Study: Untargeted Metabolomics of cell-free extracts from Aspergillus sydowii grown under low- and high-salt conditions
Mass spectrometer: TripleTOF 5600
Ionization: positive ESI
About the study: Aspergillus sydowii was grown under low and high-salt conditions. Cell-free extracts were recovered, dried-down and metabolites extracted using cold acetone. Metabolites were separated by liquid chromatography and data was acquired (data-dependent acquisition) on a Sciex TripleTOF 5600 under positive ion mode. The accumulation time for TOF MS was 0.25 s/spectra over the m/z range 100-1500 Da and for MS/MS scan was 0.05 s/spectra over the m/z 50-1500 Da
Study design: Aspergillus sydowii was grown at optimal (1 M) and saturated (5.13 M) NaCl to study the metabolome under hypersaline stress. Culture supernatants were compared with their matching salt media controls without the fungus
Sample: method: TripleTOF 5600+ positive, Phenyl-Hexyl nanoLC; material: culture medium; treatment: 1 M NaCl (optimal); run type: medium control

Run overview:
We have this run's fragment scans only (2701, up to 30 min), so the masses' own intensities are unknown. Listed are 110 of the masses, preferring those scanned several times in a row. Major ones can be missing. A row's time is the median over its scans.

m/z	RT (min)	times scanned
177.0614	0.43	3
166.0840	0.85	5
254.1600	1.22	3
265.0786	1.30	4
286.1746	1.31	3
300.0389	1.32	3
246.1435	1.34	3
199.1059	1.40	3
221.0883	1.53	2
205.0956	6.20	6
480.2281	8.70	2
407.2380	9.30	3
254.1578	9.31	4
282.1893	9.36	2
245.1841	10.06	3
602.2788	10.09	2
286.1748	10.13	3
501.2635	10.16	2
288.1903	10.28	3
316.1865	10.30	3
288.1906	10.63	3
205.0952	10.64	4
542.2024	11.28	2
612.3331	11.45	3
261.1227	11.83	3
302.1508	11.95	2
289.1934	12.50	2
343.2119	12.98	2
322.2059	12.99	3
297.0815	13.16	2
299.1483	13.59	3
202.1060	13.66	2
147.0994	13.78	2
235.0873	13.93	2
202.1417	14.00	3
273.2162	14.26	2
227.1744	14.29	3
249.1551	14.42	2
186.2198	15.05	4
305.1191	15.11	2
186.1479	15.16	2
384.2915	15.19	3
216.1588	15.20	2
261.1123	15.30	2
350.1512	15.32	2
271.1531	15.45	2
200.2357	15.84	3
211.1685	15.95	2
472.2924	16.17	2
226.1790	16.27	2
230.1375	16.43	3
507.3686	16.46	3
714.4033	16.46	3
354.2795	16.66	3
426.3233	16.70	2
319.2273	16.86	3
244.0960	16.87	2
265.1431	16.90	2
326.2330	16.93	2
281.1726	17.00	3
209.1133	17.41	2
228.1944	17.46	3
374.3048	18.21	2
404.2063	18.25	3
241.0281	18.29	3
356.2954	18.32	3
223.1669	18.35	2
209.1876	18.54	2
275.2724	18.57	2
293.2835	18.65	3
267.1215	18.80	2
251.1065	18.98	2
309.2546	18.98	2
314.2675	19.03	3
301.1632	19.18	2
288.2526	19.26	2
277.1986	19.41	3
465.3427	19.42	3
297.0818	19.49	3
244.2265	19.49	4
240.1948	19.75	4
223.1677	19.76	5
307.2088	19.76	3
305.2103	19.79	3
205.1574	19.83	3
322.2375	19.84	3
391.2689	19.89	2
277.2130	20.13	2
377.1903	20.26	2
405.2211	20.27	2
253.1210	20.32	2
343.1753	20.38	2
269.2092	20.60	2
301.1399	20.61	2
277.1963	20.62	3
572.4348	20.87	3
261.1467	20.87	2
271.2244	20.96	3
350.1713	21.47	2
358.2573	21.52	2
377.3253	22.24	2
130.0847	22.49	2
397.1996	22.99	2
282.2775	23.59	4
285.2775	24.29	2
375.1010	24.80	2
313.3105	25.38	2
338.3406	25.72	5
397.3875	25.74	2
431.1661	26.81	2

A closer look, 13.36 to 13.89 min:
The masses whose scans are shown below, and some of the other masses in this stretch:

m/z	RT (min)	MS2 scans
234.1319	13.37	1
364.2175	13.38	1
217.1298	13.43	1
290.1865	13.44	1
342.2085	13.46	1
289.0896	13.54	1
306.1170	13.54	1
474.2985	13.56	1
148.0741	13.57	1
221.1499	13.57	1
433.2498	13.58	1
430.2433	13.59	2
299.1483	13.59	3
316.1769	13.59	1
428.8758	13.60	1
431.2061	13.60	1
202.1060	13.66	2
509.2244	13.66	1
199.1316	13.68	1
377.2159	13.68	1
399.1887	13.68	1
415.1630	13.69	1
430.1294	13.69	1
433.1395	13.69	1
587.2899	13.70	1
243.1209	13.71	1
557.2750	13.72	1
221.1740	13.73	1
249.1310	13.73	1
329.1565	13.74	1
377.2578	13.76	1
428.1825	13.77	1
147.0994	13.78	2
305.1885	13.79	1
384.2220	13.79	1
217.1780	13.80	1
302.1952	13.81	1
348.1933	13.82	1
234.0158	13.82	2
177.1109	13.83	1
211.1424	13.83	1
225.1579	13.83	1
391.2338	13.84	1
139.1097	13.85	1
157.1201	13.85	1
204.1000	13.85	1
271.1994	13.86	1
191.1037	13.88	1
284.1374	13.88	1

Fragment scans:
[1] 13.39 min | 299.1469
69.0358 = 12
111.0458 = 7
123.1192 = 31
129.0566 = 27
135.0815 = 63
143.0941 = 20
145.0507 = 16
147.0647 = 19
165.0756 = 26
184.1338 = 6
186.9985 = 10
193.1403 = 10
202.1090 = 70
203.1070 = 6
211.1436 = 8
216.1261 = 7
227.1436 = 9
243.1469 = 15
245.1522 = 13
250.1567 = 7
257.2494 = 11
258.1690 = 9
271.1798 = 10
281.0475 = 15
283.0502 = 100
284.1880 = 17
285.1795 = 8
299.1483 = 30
The ion is C15H23O6+. This scan alone may not settle the call.

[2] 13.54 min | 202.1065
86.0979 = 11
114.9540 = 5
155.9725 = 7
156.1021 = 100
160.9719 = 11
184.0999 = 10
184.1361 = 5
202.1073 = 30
Best ion formula, uncertain: C9H16NO4+. This scan alone may not settle the call. (p = 0.78).
Fragment ions: 202.1073: C9H16NO4+ precursor | 184.0999: C9H14NO3+ loss of H2O | 156.1021: C8H14NO2+ loss of CH2O2 | 86.0979: C5H12N+ loss of C4H4O4

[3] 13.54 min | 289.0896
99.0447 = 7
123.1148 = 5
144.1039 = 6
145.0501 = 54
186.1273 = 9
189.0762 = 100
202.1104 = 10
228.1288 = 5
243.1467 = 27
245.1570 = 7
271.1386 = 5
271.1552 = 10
Best ion formula, uncertain: C12H17O8+. This ion alone may not settle the call. (p = 0.86).
Fragment ions: 189.0762: C8H13O5+ loss of C4H4O3 | 145.0501: C6H9O4+ loss of C6H8O4 | 99.0447: C5H7O2+ loss of C7H10O6

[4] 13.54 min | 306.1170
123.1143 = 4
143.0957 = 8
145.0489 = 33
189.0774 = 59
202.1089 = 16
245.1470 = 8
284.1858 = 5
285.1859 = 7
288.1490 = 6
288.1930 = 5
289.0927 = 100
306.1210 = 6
Likely formula C12H16O8 ([M+NH4]+, ion C12H20NO8+). (p = 0.96). Likely class: Carboxylic acids and derivatives.
Candidates for C12H16O8 [M+NH4]+, with the chance of each: 1,4,9,12-tetraoxacyclohexadecane-5,8,13,16-tetrone, O=C1CCC(=O)OCCOC(=O)CCC(=O)OCCO1 12% | CC1OC(=O)C(C)OC(=O)C(C)OC(=O)C(C)OC1=O (in silico) 4% | none of these 84%
Fragment ions: 306.1210: C12H20NO8+ precursor | 289.0927: C12H17O8+ loss of NH3 | 202.1089: C9H16NO4+ loss of C3H4O4 | 189.0774: C8H13O5+ loss of C4H7NO3 | 145.0489: C6H9O4+ loss of C6H11NO4

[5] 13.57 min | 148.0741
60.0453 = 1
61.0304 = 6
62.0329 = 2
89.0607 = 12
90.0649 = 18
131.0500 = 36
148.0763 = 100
Best ion formula, uncertain: C9H10NO+. (p = 0.66).
Fragment ions: 148.0763: C9H10NO+ precursor | 131.0500: C9H7O+ loss of NH3 | 60.0453: C2H6NO+ loss of C7H4

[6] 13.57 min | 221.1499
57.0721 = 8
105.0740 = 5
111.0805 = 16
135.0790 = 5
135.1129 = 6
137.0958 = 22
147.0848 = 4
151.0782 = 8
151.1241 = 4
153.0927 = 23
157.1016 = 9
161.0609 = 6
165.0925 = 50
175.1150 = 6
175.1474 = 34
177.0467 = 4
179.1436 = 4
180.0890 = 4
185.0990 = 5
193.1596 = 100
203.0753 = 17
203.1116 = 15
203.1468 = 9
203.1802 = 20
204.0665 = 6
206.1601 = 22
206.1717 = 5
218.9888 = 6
Best ion formula, uncertain: C12H22NaO2+. This ion alone may not settle the call. (p = 0.84).
Fragment ions: 193.1596: C11H22NaO+ loss of CO | 135.0790: C7H12NaO+ loss of C5H10O | 111.0805: C7H11O+ loss of C5H11NaO | 57.0721: C4H9+ loss of C8H13NaO2

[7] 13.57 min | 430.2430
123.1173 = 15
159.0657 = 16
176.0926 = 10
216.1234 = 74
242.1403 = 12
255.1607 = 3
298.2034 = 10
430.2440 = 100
[M+H]+ of C21H35NO8, probably COC(=O)CCC(=O)OCCN1C(C)(C)CC(OC(=O)CCC(=O)OC)CC1(C)C. (p = 0.77). Likely class: Carboxylic acids and derivatives.
Candidates for C21H35NO8 [M+H]+, with the chance of each: COC(=O)CCC(=O)OCCN1C(C)(C)CC(OC(=O)CCC(=O)OC)CC1(C)C 77% | none of these 23%
Fragment ions: 430.2440: C21H36NO8+ precursor | 298.2034: C16H28NO4+ loss of C5H8O4 | 255.1607: C14H23O4+ loss of C7H13NO4 | 242.1403: C12H20NO4+ loss of C9H16O4 | 216.1234: C10H18NO4+ | 176.0926: C7H14NO4+ | 159.0657: C7H11O4+ (piece *CCOC(=O)CCC(=O)OC) | 123.1173: C9H15+

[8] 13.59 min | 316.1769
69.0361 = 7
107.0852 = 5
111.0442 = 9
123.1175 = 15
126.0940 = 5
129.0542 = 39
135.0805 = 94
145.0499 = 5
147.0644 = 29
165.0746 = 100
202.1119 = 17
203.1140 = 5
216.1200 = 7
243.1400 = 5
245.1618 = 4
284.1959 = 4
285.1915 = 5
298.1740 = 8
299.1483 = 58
Likely formula C15H22O6 ([M+NH4]+, ion C15H26NO6+). (p = 0.85).
Candidates for C15H22O6 [M+NH4]+, with the chance of each: Cc1ccc(C2OC(CO)C(O)C(C(O)CO)O2)cc1C 18% | Cc1ccc(C2OCC(O)C(C(O)C(O)CO)O2)c(C)c1 5% | none of these 77%
Fragment ions: 299.1483: C15H23O6+ loss of NH3 | 165.0746: C6H13O5+ loss of C9H13NO | 147.0644: C6H11O4+ loss of C9H15NO2 | 145.0499: C6H9O4+ loss of C9H17NO2 | 135.0805: C9H11O+ loss of C6H15NO5 | 129.0542: C6H9O3+ loss of C9H17NO3 | 123.1175: C9H15+ loss of C6H11NO6 | 111.0442: C6H7O2+ | 107.0852: C8H11+

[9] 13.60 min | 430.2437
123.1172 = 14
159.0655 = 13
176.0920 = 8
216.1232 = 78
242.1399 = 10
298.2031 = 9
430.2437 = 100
[M+H]+ of C21H35NO8, probably COC(=O)CCC(=O)OCCN1C(C)(C)CC(OC(=O)CCC(=O)OC)CC1(C)C. (p = 0.76). Likely class: Carboxylic acids and derivatives.
Candidates for C21H35NO8 [M+H]+, with the chance of each: COC(=O)CCC(=O)OCCN1C(C)(C)CC(OC(=O)CCC(=O)OC)CC1(C)C 76% | none of these 24%
Fragment ions: 430.2437: C21H36NO8+ precursor | 298.2031: C16H28NO4+ loss of C5H8O4 | 242.1399: C12H20NO4+ loss of C9H16O4 | 216.1232: C10H18NO4+ | 176.0920: C7H14NO4+ | 159.0655: C7H11O4+ (piece *CCOC(=O)CCC(=O)OC) | 123.1172: C9H15+

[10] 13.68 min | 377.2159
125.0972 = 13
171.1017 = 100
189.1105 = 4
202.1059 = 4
The ion is C18H33O8+. This scan alone may not settle the call. (p = 0.92).
Fragment ions: 171.1017: C9H15O3+ | 125.0972: C8H13O+

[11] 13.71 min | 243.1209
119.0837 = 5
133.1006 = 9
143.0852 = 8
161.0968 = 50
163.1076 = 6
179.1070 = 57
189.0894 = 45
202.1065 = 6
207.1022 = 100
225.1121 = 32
Likely formula C12H18O5 ([M+H]+, ion C12H19O5+). (p = 0.80).
Fragment ions: 225.1121: C12H17O4+ loss of H2O | 207.1022: C12H15O3+ loss of 2 H2O | 179.1070: C11H15O2+ loss of CH2O2 + H2O | 161.0968: C11H13O+ | 143.0852: C11H11+ | 133.1006: C10H13+ loss of C2H6O5

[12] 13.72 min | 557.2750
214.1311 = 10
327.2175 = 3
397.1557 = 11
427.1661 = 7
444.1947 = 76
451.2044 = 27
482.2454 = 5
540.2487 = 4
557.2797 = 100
Best ion formula, uncertain: C24H41N6O7S+. (p = 0.71). Likely class: Carboxylic acids and derivatives.
Fragment ions: 557.2797: C24H41N6O7S+ precursor | 540.2487: C24H38N5O7S+ loss of NH3 | 482.2454: C22H36N5O5S+ loss of C2H5NO2 | 214.1311: C8H16N5O2+

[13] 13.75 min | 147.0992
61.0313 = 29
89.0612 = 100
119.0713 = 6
Likely formula C7H14O3 ([M+H]+, ion C7H15O3+). (p = 0.85).
Fragment ions: 119.0713: C5H11O3+ loss of C2H4 | 89.0612: C4H9O2+ loss of C3H6O

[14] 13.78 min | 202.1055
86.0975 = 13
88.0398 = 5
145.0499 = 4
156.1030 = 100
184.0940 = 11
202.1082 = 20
Likely formula C9H15NO4 ([M+H]+, ion C9H16NO4+). (p = 0.89). Likely class: Carboxylic acids and derivatives.
Fragment ions: 202.1082: C9H16NO4+ precursor | 156.1030: C8H14NO2+ loss of CH2O2 | 145.0499: C6H9O4+ loss of C3H7N | 88.0398: C3H6NO2+ loss of C6H10O2 | 86.0975: C5H12N+ loss of C4H4O4

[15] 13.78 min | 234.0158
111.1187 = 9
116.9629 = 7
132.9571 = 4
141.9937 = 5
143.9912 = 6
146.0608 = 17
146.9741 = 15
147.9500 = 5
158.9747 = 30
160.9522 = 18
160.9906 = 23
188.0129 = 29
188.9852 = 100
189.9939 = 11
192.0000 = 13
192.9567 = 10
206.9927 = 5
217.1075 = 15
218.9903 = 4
Likely inorganic or metal-containing ion. This scan alone may not settle the call. (p = 0.73)

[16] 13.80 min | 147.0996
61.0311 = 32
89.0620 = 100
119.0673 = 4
Likely formula C7H14O3 ([M+H]+, ion C7H15O3+). (p = 0.85).
Fragment ions: 89.0620: C4H9O2+ loss of C3H6O

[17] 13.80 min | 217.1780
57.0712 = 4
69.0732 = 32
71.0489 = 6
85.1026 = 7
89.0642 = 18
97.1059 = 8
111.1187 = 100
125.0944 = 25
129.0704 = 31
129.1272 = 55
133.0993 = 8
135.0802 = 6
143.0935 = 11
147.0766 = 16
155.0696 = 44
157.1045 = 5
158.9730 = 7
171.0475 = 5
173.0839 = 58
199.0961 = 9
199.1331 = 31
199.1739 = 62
Likely formula C12H24O3 ([M+H]+, ion C12H25O3+).

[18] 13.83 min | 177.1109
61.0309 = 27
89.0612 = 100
The ion is C8H17O4+. (p = 1.00).
Fragment ions: 89.0612: C4H9O2+ loss of C4H8O2

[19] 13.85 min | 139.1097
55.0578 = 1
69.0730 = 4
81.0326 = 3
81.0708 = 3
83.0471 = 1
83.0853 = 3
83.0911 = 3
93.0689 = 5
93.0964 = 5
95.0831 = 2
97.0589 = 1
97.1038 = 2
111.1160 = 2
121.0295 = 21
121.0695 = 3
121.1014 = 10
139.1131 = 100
Likely formula C9H14O ([M+H]+, ion C9H15O+).

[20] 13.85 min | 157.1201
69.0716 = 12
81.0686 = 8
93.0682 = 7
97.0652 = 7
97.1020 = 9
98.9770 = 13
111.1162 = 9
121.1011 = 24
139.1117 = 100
Likely formula C9H16O2 ([M+H]+, ion C9H17O2+). (p = 0.76). Likely class: Lactones.
Candidates for C9H16O2 [M+H]+, with the chance of each: Delta-nonalactone, CCCCC1CCCC(=O)O1 22% | -Nonanolactone, CCCCCC1CCC(=O)O1 6% | Ethyl 4-heptenoate, CCC=CCCC(=O)OCC 5% | 7-propan-2-yloxepan-2-one, CC(C)C1CCCCC(=O)O1 3% | ethyl 2-heptenoate, CCCCC=CC(=O)OCC 3% | none of these 61%
Fragment ions: 139.1117: C9H15O+ loss of H2O | 121.1011: C9H13+ loss of 2 H2O | 111.1162: C8H15+ loss of CH2O2 | 97.1020: C7H13+ loss of C2H4O2 | 97.0652: C6H9O+ loss of C3H8O | 81.0686: C6H9+ loss of C3H8O2 | 69.0716: C5H9+ loss of C4H8O2

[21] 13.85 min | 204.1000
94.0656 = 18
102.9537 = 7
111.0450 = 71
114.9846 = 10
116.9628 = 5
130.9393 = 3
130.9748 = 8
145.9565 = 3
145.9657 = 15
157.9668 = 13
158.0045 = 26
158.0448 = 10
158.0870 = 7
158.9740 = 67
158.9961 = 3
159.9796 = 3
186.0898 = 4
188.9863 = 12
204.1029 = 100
Best ion formula, uncertain: C12H14NO2+.

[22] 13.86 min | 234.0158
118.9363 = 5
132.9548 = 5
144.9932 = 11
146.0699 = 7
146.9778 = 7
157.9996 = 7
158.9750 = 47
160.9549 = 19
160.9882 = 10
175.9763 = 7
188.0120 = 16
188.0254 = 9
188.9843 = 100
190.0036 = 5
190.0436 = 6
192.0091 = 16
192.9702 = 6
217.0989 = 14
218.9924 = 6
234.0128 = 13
Likely inorganic or metal-containing ion. This scan alone may not settle the call. (p = 0.65)

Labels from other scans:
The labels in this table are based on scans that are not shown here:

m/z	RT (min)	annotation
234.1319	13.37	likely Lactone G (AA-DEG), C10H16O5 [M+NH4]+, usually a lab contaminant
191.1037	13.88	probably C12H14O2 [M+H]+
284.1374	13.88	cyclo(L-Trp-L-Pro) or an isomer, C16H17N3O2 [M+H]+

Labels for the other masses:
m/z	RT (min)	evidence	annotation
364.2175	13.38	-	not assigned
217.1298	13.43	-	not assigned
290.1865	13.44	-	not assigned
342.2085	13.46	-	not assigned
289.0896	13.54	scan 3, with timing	probably [M+H]+ of the molecule that gives 306.1170 (C12H16O8)
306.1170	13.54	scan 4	probably C12H16O8 [M+NH4]+
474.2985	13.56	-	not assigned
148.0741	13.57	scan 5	tentatively C9H10NO+
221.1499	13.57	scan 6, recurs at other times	tentatively C12H22NaO2+ (perhaps background, or a peak's tail)
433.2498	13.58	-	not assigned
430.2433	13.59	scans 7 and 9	likely COC(=O)CCC(=O)OCCN1C(C)(C)CC(OC(=O)CCC(=O)OC)CC1(C)C, C21H35NO8 [M+H]+, usually a lab contaminant
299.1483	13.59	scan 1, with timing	probably [M+H]+ of the molecule that gives 316.1769 (C15H22O6)
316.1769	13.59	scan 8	probably C15H22O6 [M+NH4]+
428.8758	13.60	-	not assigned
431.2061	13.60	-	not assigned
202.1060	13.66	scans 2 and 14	probably C9H15NO4 [M+H]+
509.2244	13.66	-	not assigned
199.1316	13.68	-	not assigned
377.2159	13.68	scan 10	probably C18H33O8+
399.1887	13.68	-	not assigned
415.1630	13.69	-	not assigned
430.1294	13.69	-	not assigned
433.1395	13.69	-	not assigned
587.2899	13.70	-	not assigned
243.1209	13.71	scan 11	probably C12H18O5 [M+H]+
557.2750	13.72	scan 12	tentatively C24H41N6O7S+
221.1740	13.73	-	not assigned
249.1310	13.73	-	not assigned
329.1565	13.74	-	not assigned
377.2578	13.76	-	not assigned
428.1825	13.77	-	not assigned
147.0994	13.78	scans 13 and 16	probably C7H14O3 [M+H]+
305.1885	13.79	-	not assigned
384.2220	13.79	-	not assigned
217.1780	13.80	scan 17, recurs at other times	probably C12H24O3 [M+H]+ (perhaps background, or a peak's tail)
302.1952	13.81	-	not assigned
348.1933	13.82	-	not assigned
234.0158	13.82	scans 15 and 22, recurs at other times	probably an inorganic or metal-containing ion (perhaps background, or a peak's tail)
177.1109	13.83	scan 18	C8H17O4+
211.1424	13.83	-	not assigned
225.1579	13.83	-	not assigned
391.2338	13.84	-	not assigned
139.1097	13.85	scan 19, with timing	probably [M+H-H2O]+ of the molecule that gives 157.1201 (C9H16O2)
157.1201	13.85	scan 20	probably C9H16O2 [M+H]+
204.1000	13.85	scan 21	tentatively C12H14NO2+
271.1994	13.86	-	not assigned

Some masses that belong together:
- At 13.54 min, 2 masses probably come from one molecule, C12H16O8: 306.1170 [M+NH4]+ and 289.0896 [M+H]+.
- At 13.59 min, 2 masses probably come from one molecule, C15H22O6: 316.1769 [M+NH4]+ and 299.1483 [M+H]+.
- At 13.85 min, 2 masses probably come from one molecule, C9H16O2: 157.1201 [M+H]+ and 139.1097 [M+H-H2O]+.